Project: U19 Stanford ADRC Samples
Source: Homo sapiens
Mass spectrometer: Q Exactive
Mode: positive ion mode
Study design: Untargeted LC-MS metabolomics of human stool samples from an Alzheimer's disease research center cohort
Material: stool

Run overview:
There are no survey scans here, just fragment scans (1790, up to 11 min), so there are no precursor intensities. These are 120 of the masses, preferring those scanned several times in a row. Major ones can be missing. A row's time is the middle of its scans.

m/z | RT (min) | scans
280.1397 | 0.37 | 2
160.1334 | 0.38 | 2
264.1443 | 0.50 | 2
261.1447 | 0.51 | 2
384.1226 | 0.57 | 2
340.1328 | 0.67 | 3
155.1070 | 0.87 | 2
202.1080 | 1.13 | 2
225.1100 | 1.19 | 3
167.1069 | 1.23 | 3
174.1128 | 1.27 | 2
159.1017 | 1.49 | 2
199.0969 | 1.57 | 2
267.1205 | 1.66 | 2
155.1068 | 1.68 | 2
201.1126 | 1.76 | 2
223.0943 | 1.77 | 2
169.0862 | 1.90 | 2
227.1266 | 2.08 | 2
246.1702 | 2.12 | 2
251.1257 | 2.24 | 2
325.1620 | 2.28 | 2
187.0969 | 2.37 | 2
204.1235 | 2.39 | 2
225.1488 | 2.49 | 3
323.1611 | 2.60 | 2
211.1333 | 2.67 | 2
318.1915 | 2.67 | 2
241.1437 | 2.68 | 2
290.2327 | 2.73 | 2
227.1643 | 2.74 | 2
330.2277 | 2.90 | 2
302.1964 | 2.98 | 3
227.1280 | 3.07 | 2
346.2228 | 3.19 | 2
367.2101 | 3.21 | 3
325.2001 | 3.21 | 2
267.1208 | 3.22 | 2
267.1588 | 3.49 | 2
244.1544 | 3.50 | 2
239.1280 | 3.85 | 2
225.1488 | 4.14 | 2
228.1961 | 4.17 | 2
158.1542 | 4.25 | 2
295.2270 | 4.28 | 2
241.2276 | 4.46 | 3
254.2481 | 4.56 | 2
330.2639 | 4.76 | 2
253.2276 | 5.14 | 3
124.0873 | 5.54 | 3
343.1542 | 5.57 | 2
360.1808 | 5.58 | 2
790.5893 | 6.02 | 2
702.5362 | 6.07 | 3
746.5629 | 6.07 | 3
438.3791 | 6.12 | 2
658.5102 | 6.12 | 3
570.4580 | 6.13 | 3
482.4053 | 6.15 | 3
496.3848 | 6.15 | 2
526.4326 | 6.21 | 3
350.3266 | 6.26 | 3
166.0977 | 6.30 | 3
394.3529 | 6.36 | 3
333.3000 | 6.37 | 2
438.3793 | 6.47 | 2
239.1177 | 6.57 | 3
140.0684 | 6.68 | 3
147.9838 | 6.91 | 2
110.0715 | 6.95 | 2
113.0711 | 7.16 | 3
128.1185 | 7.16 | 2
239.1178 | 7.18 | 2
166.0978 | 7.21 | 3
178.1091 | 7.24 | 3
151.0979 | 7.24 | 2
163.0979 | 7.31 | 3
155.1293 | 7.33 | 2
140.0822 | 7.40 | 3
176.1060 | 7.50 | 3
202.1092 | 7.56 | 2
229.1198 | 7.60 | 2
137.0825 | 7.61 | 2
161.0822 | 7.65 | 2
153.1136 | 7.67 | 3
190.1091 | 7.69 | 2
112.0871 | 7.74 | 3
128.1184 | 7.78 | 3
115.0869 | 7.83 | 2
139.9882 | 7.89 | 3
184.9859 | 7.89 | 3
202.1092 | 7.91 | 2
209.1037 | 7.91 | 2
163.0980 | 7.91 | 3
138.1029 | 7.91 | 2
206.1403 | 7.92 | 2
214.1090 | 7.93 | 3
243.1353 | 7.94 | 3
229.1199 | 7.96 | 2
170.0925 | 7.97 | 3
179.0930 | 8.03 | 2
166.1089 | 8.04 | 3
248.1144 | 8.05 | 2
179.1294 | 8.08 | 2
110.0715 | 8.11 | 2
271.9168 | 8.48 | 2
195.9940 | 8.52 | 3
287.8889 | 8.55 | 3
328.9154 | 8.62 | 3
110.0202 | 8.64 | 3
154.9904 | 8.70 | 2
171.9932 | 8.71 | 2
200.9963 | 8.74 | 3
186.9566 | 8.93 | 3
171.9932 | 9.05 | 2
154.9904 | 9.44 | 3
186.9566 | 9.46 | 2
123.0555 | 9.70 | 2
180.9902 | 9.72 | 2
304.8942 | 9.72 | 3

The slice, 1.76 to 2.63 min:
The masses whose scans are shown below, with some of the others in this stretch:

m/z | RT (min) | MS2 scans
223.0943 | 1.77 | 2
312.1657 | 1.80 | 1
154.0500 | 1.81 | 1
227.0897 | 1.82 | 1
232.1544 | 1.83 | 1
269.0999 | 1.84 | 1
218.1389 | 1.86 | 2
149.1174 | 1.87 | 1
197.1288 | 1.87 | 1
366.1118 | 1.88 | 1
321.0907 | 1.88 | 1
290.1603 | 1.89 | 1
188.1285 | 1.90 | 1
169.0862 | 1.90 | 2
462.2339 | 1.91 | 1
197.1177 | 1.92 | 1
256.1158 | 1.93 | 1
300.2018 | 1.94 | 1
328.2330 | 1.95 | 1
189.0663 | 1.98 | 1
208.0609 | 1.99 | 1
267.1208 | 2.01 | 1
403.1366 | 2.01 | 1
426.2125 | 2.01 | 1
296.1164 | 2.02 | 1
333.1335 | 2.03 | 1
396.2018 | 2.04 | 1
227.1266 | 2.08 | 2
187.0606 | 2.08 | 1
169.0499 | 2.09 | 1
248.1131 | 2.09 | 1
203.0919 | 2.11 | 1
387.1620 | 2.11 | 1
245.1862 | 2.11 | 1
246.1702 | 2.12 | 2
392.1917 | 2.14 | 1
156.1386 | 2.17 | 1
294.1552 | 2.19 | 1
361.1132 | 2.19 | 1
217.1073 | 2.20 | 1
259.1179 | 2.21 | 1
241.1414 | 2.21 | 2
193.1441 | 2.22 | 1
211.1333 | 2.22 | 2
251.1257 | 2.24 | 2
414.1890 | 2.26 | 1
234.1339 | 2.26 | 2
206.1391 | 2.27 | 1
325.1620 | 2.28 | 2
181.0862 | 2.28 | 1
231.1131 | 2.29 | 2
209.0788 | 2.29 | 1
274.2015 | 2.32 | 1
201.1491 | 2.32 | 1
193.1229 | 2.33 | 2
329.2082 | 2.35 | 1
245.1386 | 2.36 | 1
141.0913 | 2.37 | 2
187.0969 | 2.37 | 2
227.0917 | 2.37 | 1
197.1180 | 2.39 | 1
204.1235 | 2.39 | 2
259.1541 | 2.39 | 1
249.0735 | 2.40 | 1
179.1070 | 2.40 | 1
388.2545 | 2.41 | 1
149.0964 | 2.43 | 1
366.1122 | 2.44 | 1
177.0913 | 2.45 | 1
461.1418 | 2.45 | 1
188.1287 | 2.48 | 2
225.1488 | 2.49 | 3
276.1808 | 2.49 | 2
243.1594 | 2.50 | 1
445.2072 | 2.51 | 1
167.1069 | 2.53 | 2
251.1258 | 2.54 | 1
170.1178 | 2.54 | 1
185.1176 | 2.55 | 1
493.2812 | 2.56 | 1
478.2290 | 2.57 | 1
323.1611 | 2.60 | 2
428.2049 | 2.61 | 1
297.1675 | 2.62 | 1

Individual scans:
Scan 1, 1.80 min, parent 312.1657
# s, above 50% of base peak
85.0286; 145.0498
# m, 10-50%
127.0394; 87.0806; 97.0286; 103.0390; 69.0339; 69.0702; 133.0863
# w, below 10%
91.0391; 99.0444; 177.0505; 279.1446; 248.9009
Ion C12H26NO8+, likely [M+NH4]+ of C12H22O8; structure open. (p = 0.96).
Annotated peaks:
69.0339 C4H5O+
69.0702 C5H9+
85.0286 C4H5O2+
87.0806 C5H11O+
91.0391 C3H7O3+
97.0286 C5H5O2+
99.0444 C5H7O2+
103.0390 C4H7O3+
127.0394 C6H7O3+
133.0863 C6H13O3+
145.0498 C6H9O4+

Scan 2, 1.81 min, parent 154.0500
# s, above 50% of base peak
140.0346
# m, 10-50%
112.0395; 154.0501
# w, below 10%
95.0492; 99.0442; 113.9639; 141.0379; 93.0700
Ion C7H8NO3+, likely [M+H]+ of C7H7NO3; structure open. (p = 0.99).
Annotated peaks:
95.0492 C6H7O+
99.0442 C5H7O2+
112.0395 C5H6NO2+
140.0346 C6H6NO3+
154.0501 C7H8NO3+ (precursor)

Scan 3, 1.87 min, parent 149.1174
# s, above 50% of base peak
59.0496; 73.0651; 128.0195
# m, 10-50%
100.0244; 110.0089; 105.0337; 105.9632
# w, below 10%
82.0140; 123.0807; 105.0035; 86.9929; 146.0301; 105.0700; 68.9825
Ion C7H17O3+, likely [M+H]+ of C7H16O3; structure open. (p = 0.96). Class: Organooxygen compounds.
Annotated peaks:
59.0496 C3H7O+
73.0651 C4H9O+

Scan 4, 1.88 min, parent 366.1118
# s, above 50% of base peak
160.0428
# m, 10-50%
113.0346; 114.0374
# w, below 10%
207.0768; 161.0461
Ion C16H20N3O5S+, likely [M+H]+ of C16H19N3O5S; structure open. (p = 0.97). Class: Peptidomimetics.
Ranked candidates for C16H19N3O5S [M+H]+:
amoxicillin diketopiperazine, CC1(C)SC(C2NC(=O)C(c3ccc(O)cc3)NC2=O)NC1C(=O)O (0.18)
something else (0.82)
Annotated peaks:
113.0346 C4H5N2O2+
114.0374 C5H8NS+
160.0428 C6H10NO2S+
207.0768 C10H11N2O3+

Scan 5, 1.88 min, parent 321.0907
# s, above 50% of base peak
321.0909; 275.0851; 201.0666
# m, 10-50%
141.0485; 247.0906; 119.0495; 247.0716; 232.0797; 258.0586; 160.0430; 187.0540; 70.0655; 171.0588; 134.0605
Ion C15H17N2O4S+, likely [M+H]+ of C15H16N2O4S; structure open. (p = 0.82).
Ranked candidates for C15H16N2O4S [M+H]+:
6beta-[(p-hydroxybenzylidene)amino]penicillanic acid, CC1(C)SC2C(N=Cc3ccc(O)cc3)C(=O)N2C1C(=O)O (0.12)
CC1(C)SC2C(N=Cc3ccccc3O)C(=O)N2C1C(=O)O (0.03)
something else (0.85)
Annotated peaks:
70.0655 C4H8N+
119.0495 C8H7O+
134.0605 C8H8NO+
141.0485 C6H9N2S+
160.0430 C6H10NO2S+
171.0588 C7H11N2OS+
187.0540 C7H11N2O2S+
201.0666 C11H9N2O2+
232.0797 C13H14NOS+
247.0716 C12H11N2O4+
247.0906 C13H15N2OS+
258.0586 C14H12NO2S+
275.0851 C14H15N2O2S+
321.0909 C15H17N2O4S+ (precursor)

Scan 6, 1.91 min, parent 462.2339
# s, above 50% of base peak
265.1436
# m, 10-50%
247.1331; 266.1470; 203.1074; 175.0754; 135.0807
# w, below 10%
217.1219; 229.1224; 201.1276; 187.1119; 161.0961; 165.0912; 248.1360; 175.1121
Ion C21H36NO10+, likely [M+NH4]+ of C21H32O10; structure open. (p = 0.99). Class: Prenol lipids.
Ranked candidates for C21H32O10 [M+NH4]+:
dihydrophaseic acid 4-O-glucoside, CC(C=CC1(O)C2(C)COC1(C)CC(OC1OC(CO)C(O)C(O)C1O)C2)=CC(=O)O (0.28)
CC1C2(OC3OC(CO)C(O)C(O)C3O)CC34CC(=O)OC3(CC(O)C4C)C1(C)CO2 (0.05)
something else (0.67)
Annotated peaks:
135.0807 C9H11O+
161.0961 C11H13O+
165.0912 C10H13O2+
175.0754 C11H11O2+
175.1121 C12H15O+
187.1119 C13H15O+
201.1276 C14H17O+
203.1074 C13H15O2+
217.1219 C14H17O2+
229.1224 C15H17O2+
247.1331 C15H19O3+
265.1436 C15H21O4+

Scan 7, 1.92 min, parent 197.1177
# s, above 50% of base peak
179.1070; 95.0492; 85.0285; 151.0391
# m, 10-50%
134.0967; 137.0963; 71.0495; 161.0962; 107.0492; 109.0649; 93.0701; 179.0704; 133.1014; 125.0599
Precursor ion composition C11H17O3+; no structure assigned.
Annotated peaks:
71.0495 C4H7O+
85.0285 C4H5O2+
93.0701 C7H9+
95.0492 C6H7O+
107.0492 C7H7O+
109.0649 C7H9O+
125.0599 C7H9O2+
133.1014 C10H13+
137.0963 C9H13O+
161.0962 C11H13O+
179.1070 C11H15O2+

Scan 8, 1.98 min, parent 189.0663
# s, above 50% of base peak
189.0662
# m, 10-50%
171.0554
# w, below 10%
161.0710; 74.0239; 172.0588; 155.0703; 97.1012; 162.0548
Ion C10H9N2O2+, likely [M+H]+ of C10H8N2O2; structure open. (p = 0.89).
Ranked candidates for C10H8N2O2 [M+H]+:
6-(6-oxo-1H-pyridin-2-yl)-1H-pyridin-2-one, O=c1cccc(-c2cccc(=O)[nH]2)[nH]1 (0.39)
5-(6-oxo-1H-pyridin-3-yl)-1H-pyridin-2-one, O=c1ccc(-c2ccc(=O)[nH]c2)c[nH]1 (0.09)
O=c1[nH]cc2c3c(c[nH]c(=O)c13)CC2 (0.05)
Damirone C, O=C1C=C2NCCc3c[nH]c(c32)C1=O (0.03)
something else (0.44)
Annotated peaks:
74.0239 C2H4NO2+
161.0710 C9H9N2O+
162.0548 C9H8NO2+
171.0554 C10H7N2O+
189.0662 C10H9N2O2+ (precursor)

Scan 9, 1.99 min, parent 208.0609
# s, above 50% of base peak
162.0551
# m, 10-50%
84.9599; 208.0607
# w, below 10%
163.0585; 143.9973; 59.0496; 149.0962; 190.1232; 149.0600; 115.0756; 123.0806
Ion C10H10NO4+, likely [M+H]+ of C10H9NO4; structure open. (p = 0.90).
Annotated peaks:
149.0600 C9H9O2+
162.0551 C9H8NO2+
208.0607 C10H10NO4+ (precursor)

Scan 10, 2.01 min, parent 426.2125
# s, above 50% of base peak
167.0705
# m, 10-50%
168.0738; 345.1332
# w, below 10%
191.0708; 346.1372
Ion C21H32NO8+, likely [M+NH4]+ of C21H28O8; structure open. (p = 0.92).
Ranked candidates for C21H28O8 [M+NH4]+:
CCOC(c1cc(OC)c(O)c(OC)c1)C(CO)c1cc(OC)c(O)c(OC)c1 (0.15)
something else (0.85)
Annotated peaks:
167.0705 C9H11O3+
191.0708 C11H11O3+
345.1332 C19H21O6+

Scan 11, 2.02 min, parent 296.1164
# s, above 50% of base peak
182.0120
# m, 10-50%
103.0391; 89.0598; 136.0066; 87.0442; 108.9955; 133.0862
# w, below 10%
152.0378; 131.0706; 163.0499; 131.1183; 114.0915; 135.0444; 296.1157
Ion C11H22NO6S+, likely [M+H]+ of C11H21NO6S; structure open. (p = 0.76).
Ranked candidates for C11H21NO6S [M+H]+:
CCCCCC(=O)CC(NCCS(=O)(=O)O)C(=O)O (in silico) (0.15)
something else (0.85)
Annotated peaks:
87.0442 C4H7O2+
89.0598 C4H9O2+
103.0391 C4H7O3+
108.9955 C2H5O3S+
114.0915 C6H12NO+
131.0706 C6H11O3+
133.0862 C6H13O3+
135.0444 C8H7O2+
136.0066 C3H6NO3S+
152.0378 C4H10NO3S+
182.0120 C4H8NO5S+
296.1157 C11H22NO6S+ (precursor)

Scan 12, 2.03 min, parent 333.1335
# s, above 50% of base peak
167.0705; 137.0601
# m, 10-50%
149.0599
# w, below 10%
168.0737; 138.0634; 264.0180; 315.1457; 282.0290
The ion is C18H21O6+. (p = 1.00).
Annotated peaks:
137.0601 C8H9O2+
149.0599 C9H9O2+
167.0705 C9H11O3+

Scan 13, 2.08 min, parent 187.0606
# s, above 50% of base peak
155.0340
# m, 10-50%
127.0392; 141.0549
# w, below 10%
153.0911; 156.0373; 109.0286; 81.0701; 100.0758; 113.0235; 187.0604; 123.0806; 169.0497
Ion formula probably C8H11O5+. (p = 0.79).
Annotated peaks:
81.0701 C6H9+
109.0286 C6H5O2+
113.0235 C5H5O3+
127.0392 C6H7O3+
141.0549 C7H9O3+
155.0340 C7H7O4+
169.0497 C8H9O4+
187.0604 C8H11O5+ (precursor)

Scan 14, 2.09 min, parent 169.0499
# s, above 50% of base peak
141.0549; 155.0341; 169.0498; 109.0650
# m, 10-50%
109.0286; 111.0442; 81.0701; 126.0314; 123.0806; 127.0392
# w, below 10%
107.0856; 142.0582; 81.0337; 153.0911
Ion C8H9O4+, likely [M+H]+ of C8H8O4; structure open. (p = 0.93).
Ranked candidates for C8H8O4 [M+H]+:
2,6-Dimethoxyquinone, COC1=CC(=O)C=C(OC)C1=O (0.18)
2,5-Dimethoxy-1,4-benzoquinone, COC1=CC(=O)C(OC)=CC1=O (0.14)
4,5-dimethoxycyclohexa-3,5-diene-1,2-dione, COC1=CC(=O)C(=O)C=C1OC (0.05)
3,5-dimethoxycyclohexa-3,5-diene-1,2-dione, COC1=CC(=O)C(=O)C(OC)=C1 (0.04)
something else (0.59)
Annotated peaks:
81.0337 C5H5O+
81.0701 C6H9+
109.0286 C6H5O2+
111.0442 C6H7O2+
126.0314 C6H6O3+•
127.0392 C6H7O3+
141.0549 C7H9O3+
155.0341 C7H7O4+
169.0498 C8H9O4+ (precursor)

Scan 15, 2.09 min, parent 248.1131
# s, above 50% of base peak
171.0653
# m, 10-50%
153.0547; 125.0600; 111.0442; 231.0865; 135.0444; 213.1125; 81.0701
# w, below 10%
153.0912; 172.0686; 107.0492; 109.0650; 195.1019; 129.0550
Ion C10H18NO6+, likely [M+NH4]+ of C10H14O6; structure open. (p = 0.99).
Annotated peaks:
81.0701 C6H9+
107.0492 C7H7O+
109.0650 C7H9O+
111.0442 C6H7O2+
125.0600 C7H9O2+
129.0550 C6H9O3+
135.0444 C8H7O2+
153.0547 C8H9O3+
153.0912 C9H13O2+
171.0653 C8H11O4+
231.0865 C10H15O6+

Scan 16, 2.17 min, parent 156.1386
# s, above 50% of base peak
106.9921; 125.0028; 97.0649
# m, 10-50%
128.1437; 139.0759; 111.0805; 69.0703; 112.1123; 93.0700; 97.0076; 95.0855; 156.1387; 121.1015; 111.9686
The ion is C9H18NO+. (p = 0.97).
Annotated peaks:
69.0703 C5H9+
93.0700 C7H9+
95.0855 C7H11+
97.0649 C6H9O+
111.0805 C7H11O+
112.1123 C7H14N+
121.1015 C9H13+
128.1437 C8H18N+
156.1387 C9H18NO+ (precursor)

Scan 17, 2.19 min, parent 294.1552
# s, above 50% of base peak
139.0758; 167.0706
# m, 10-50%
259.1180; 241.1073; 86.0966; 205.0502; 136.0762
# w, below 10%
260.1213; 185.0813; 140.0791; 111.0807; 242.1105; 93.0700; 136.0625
The ion is C12H24NO7+. (p = 1.00).
Annotated peaks:
93.0700 C7H9+
111.0807 C7H11O+
139.0758 C8H11O2+
167.0706 C9H11O3+
185.0813 C9H13O4+
241.1073 C12H17O5+
259.1180 C12H19O6+

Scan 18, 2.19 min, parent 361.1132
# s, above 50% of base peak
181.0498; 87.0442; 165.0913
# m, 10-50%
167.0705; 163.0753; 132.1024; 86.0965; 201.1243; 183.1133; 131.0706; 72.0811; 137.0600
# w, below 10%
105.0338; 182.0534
Precursor loses C6H12O6 to 181.0498. Fragments with one fitting formula: 132.1024 C6H14NO2+, 131.0706 C6H11O3+, 87.0442 C4H7O2+, 86.0965 C5H12N+, 72.0811 C4H10N+. Commonly read as 86.0965 (leucine or isoleucine immonium), though other structures fit.

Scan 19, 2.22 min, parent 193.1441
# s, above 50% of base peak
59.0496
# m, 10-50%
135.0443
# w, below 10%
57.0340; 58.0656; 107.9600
Ion C9H21O4+, likely [M+H]+ of C9H20O4; structure open. (p = 0.95). Class: Organooxygen compounds.
Ranked candidates for C9H20O4 [M+H]+:
2-[2-(2-hydroxypropoxy)propoxy]propan-1-ol, CC(O)COC(C)COC(C)CO (0.34)
3-[3-(3-hydroxypropoxy)propoxy]propan-1-ol, OCCCOCCCOCCCO (0.28)
1-[2-(2-hydroxypropoxy)propoxy]propan-2-ol, CC(O)COCC(C)OCC(C)O (0.05)
something else (0.33)
Annotated peaks:
57.0340 C3H5O+
59.0496 C3H7O+

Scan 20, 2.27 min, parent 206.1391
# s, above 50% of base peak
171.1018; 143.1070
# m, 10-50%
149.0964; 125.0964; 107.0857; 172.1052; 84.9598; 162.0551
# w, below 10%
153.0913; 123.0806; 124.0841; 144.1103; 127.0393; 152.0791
Ion C9H20NO4+, likely [M+NH4]+ of C9H16O4; structure open. (p = 0.95).
Annotated peaks:
107.0857 C8H11+
123.0806 C8H11O+
125.0964 C8H13O+
143.1070 C8H15O2+
153.0913 C9H13O2+
171.1018 C9H15O3+

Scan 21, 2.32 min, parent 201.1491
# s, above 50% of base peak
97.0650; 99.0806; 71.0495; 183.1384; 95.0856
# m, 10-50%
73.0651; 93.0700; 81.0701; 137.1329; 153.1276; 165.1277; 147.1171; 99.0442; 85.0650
The ion is C11H21O3+. (p = 1.00).
Annotated peaks:
71.0495 C4H7O+
73.0651 C4H9O+
81.0701 C6H9+
85.0650 C5H9O+
93.0700 C7H9+
95.0856 C7H11+
97.0650 C6H9O+
99.0442 C5H7O2+
99.0806 C6H11O+
137.1329 C10H17+
147.1171 C11H15+
153.1276 C10H17O+
165.1277 C11H17O+
183.1384 C11H19O2+

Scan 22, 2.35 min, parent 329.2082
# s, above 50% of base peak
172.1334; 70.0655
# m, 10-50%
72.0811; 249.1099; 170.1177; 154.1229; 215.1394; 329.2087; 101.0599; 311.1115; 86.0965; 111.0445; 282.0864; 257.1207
Ranked ion formulas (unconfirmed): C16H29N2O5+ 0.11. Fragments with one fitting formula: 172.1334 C9H18NO2+, 170.1177 C9H16NO2+, 154.1229 C9H16NO+, 111.0445 C6H7O2+, 101.0599 C5H9O2+, 86.0965 C5H12N+, 72.0811 C4H10N+, 70.0655 C4H8N+. Commonly read as 86.0965 (leucine or isoleucine immonium), 70.0655 (proline immonium), though other structures fit.

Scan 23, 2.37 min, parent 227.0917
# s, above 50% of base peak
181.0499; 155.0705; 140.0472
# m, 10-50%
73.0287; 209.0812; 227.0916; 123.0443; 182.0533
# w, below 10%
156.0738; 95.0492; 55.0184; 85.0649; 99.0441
Ion C11H15O5+, likely [M+H]+ of C11H14O5; structure open. (p = 1.00). Class: Organooxygen compounds.
Ranked candidates for C11H14O5 [M+H]+:
COc1cc(C(=O)CCO)cc(OC)c1O (0.44)
COc1cc(C(=O)CCO)cc(CO)c1O (0.03)
something else (0.53)
Annotated peaks:
55.0184 C3H3O+
73.0287 C3H5O2+
85.0649 C5H9O+
95.0492 C6H7O+
99.0441 C5H7O2+
123.0443 C7H7O2+
140.0472 C7H8O3+•
155.0705 C8H11O3+
181.0499 C9H9O4+
209.0812 C11H13O4+
227.0916 C11H15O5+ (precursor)

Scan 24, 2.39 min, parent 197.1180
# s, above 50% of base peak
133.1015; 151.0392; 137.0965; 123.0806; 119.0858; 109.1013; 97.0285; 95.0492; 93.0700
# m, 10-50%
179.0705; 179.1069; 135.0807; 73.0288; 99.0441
The ion is C11H17O3+. (p = 1.00).
Annotated peaks:
73.0288 C3H5O2+
93.0700 C7H9+
95.0492 C6H7O+
97.0285 C5H5O2+
99.0441 C5H7O2+
109.1013 C8H13+
119.0858 C9H11+
123.0806 C8H11O+
133.1015 C10H13+
135.0807 C9H11O+
137.0965 C9H13O+
179.1069 C11H15O2+

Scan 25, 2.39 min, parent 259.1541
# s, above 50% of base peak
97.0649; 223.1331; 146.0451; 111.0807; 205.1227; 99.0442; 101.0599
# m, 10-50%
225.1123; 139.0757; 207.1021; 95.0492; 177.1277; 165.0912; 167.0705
The ion is C13H23O5+. (p = 0.99).
Annotated peaks:
95.0492 C6H7O+
97.0649 C6H9O+
99.0442 C5H7O2+
101.0599 C5H9O2+
111.0807 C7H11O+
139.0757 C8H11O2+
165.0912 C10H13O2+
177.1277 C12H17O+
205.1227 C13H17O2+
207.1021 C12H15O3+
223.1331 C13H19O3+
225.1123 C12H17O4+

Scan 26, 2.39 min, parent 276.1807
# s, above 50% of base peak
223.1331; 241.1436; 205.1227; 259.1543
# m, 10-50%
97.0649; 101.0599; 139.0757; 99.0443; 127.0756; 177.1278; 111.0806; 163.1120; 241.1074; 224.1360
The ion is C13H26NO5+. (p = 1.00).
Annotated peaks:
97.0649 C6H9O+
99.0443 C5H7O2+
101.0599 C5H9O2+
111.0806 C7H11O+
127.0756 C7H11O2+
139.0757 C8H11O2+
163.1120 C11H15O+
177.1278 C12H17O+
205.1227 C13H17O2+
223.1331 C13H19O3+
241.1436 C13H21O4+
259.1543 C13H23O5+

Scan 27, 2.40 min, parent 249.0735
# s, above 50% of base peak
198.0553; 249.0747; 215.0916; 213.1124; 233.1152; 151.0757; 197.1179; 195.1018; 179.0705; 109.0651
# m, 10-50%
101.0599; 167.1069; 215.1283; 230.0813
Appears at about the same time as scan 23, and together they fit one molecule, C11H14O5, as [M+H]+ there and [M+Na]+ here. The ion is then C11H14NaO5+.
Annotated peaks:
101.0599 C5H9O2+
109.0651 C7H9O+
151.0757 C9H11O2+
179.0705 C10H11O3+
249.0747 C11H14NaO5+ (precursor)

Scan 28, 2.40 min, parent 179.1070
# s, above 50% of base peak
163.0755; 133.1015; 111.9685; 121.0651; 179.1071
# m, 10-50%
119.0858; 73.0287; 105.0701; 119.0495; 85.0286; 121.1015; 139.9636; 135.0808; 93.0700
The ion is C11H15O2+. May be an in-source fragment. (p = 1.00).
Annotated peaks:
73.0287 C3H5O2+
85.0286 C4H5O2+
93.0700 C7H9+
105.0701 C8H9+
119.0495 C8H7O+
119.0858 C9H11+
121.0651 C8H9O+
121.1015 C9H13+
133.1015 C10H13+
135.0808 C9H11O+
163.0755 C10H11O2+
179.1071 C11H15O2+ (precursor)

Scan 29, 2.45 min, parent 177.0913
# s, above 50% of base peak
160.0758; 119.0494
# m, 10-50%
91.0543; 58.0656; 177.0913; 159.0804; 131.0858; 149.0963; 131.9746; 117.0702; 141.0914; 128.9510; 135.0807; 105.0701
The ion is C11H13O2+. (p = 0.99).
Ranked candidates for C11H12O2 [M+H]+:
Allyl phenylacetate, C=CCOC(=O)Cc1ccccc1 (0.14)
2-prop-2-enoxycycloocta-2,4,6-trien-1-one, C=CCOC1=CC=CC=CCC1=O (0.09)
CC1C=C2C(=O)OC3C=CC(C1)C23 (in silico) (0.03)
something else (0.74)
Annotated peaks:
91.0543 C7H7+
105.0701 C8H9+
117.0702 C9H9+
119.0494 C8H7O+
131.0858 C10H11+
135.0807 C9H11O+
149.0963 C10H13O+
159.0804 C11H11O+
177.0913 C11H13O2+ (precursor)

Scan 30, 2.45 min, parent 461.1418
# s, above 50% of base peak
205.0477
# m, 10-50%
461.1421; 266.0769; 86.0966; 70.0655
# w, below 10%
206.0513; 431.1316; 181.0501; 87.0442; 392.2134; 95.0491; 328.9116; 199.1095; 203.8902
Fragments with one fitting formula: 95.0491 C6H7O+, 87.0442 C4H7O2+, 86.0966 C5H12N+, 70.0655 C4H8N+. Commonly read as 86.0966 (leucine or isoleucine immonium), though other structures fit.

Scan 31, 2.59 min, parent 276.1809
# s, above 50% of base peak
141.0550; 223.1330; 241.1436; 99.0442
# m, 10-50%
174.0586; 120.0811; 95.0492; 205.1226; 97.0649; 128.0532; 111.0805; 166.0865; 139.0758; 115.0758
The ion is C13H26NO5+. (p = 0.93).
Annotated peaks:
95.0492 C6H7O+
97.0649 C6H9O+
99.0442 C5H7O2+
111.0805 C7H11O+
115.0758 C6H11O2+
139.0758 C8H11O2+
141.0550 C7H9O3+
205.1226 C13H17O2+
223.1330 C13H19O3+
241.1436 C13H21O4+

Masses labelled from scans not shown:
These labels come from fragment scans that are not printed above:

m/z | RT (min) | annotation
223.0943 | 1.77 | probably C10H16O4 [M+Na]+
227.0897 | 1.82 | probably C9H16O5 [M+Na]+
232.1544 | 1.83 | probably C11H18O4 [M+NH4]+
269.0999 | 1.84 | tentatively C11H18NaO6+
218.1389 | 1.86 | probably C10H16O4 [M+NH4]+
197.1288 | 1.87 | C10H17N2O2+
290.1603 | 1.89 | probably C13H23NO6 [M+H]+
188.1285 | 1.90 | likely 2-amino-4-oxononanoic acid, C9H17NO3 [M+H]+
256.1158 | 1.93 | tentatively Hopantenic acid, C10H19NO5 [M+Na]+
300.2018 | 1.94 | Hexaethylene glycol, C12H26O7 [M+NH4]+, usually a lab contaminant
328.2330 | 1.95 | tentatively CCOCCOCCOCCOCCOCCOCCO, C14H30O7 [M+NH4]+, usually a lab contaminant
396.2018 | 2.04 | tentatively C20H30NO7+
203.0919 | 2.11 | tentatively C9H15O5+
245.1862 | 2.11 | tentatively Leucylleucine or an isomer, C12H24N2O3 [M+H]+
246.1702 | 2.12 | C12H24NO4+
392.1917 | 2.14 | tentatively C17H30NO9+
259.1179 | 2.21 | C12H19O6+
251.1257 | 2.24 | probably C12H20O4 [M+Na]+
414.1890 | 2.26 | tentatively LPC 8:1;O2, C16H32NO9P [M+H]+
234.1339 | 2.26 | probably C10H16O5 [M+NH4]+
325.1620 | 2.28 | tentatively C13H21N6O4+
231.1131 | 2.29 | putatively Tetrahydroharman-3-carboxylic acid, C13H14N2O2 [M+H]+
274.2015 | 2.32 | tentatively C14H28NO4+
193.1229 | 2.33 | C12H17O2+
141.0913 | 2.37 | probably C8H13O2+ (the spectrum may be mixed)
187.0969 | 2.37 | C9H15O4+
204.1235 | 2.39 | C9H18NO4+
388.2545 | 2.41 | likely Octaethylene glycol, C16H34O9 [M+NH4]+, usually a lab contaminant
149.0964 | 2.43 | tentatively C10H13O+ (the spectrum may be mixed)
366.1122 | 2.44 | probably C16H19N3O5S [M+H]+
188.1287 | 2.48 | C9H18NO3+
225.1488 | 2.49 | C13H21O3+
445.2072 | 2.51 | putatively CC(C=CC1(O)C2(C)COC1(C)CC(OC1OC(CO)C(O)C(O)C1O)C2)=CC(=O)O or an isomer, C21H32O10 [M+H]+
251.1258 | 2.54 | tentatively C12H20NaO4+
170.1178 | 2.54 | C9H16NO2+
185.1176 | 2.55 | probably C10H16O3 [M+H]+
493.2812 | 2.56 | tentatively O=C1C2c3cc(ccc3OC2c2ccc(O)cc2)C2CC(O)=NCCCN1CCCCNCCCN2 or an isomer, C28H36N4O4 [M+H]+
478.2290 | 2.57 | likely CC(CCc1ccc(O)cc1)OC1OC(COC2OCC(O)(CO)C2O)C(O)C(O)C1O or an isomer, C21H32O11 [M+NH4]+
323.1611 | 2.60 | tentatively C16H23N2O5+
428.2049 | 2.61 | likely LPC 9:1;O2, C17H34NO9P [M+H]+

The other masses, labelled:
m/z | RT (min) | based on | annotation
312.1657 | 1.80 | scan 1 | probably C12H22O8 [M+NH4]+
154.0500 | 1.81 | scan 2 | probably C7H7NO3 [M+H]+
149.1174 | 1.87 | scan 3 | probably C7H16O3 [M+H]+
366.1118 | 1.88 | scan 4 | probably C16H19N3O5S [M+H]+
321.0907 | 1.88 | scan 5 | probably C15H16N2O4S [M+H]+
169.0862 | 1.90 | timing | probably [M+H-2H2O]+ of the molecule that gives 227.0897 (C9H16O5)
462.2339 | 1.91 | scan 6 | probably C21H32O10 [M+NH4]+
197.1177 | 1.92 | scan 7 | C11H17O3+
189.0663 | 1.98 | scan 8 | probably C10H8N2O2 [M+H]+
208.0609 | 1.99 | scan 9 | probably C10H9NO4 [M+H]+
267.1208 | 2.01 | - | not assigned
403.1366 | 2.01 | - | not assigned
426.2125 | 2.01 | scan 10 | probably C21H28O8 [M+NH4]+
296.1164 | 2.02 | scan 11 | probably C11H21NO6S [M+H]+
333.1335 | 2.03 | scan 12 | C18H21O6+
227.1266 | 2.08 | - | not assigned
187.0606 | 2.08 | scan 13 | tentatively C8H11O5+
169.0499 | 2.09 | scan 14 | probably C8H8O4 [M+H]+
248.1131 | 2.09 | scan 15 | probably C10H14O6 [M+NH4]+
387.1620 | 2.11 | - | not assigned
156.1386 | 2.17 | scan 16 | C9H18NO+
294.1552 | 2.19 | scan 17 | C12H24NO7+
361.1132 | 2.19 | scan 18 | not assigned
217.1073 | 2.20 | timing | probably [M+H]+ of the molecule that gives 234.1339 (C10H16O5)
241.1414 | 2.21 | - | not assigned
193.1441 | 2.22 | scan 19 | probably C9H20O4 [M+H]+
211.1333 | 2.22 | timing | probably [M+H-H2O]+ of the molecule that gives 251.1257 (C12H20O4)
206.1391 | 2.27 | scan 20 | probably C9H16O4 [M+NH4]+
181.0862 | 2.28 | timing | probably [M+H-2H2O]+ of the molecule that gives 234.1339 (C10H16O5)
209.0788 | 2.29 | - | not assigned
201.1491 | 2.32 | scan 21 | C11H21O3+
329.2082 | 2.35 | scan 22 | not assigned
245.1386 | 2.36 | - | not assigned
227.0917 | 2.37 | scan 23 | probably C11H14O5 [M+H]+
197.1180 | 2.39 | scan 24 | C11H17O3+
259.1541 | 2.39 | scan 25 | C13H23O5+
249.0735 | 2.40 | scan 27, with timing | probably [M+Na]+ of the molecule that gives 227.0917 (C11H14O5)
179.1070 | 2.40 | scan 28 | C11H15O2+
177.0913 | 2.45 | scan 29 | C11H13O2+
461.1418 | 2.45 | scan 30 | not assigned
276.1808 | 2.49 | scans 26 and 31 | C13H26NO5+
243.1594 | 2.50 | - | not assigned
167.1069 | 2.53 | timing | probably [M+H-H2O]+ of the molecule that gives 185.1176 (C10H16O3)
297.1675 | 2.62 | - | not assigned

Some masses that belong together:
- At 1.82 min, 2 masses probably come from one molecule, C9H16O5: 227.0897 [M+Na]+ and 169.0862 [M+H-2H2O]+.
- At 2.24 min, 2 masses probably come from one molecule, C12H20O4: 251.1257 [M+Na]+ and 211.1333 [M+H-H2O]+.
- At 2.26 min, 3 masses probably come from one molecule, C10H16O5: 234.1339 [M+NH4]+, 217.1073 [M+H]+ and 181.0862 [M+H-2H2O]+.
- At 2.37 min, 2 masses probably come from one molecule, C11H14O5: 227.0917 [M+H]+ and 249.0735 [M+Na]+.
- At 2.55 min, 2 masses probably come from one molecule, C10H16O3: 185.1176 [M+H]+ and 167.1069 [M+H-H2O]+.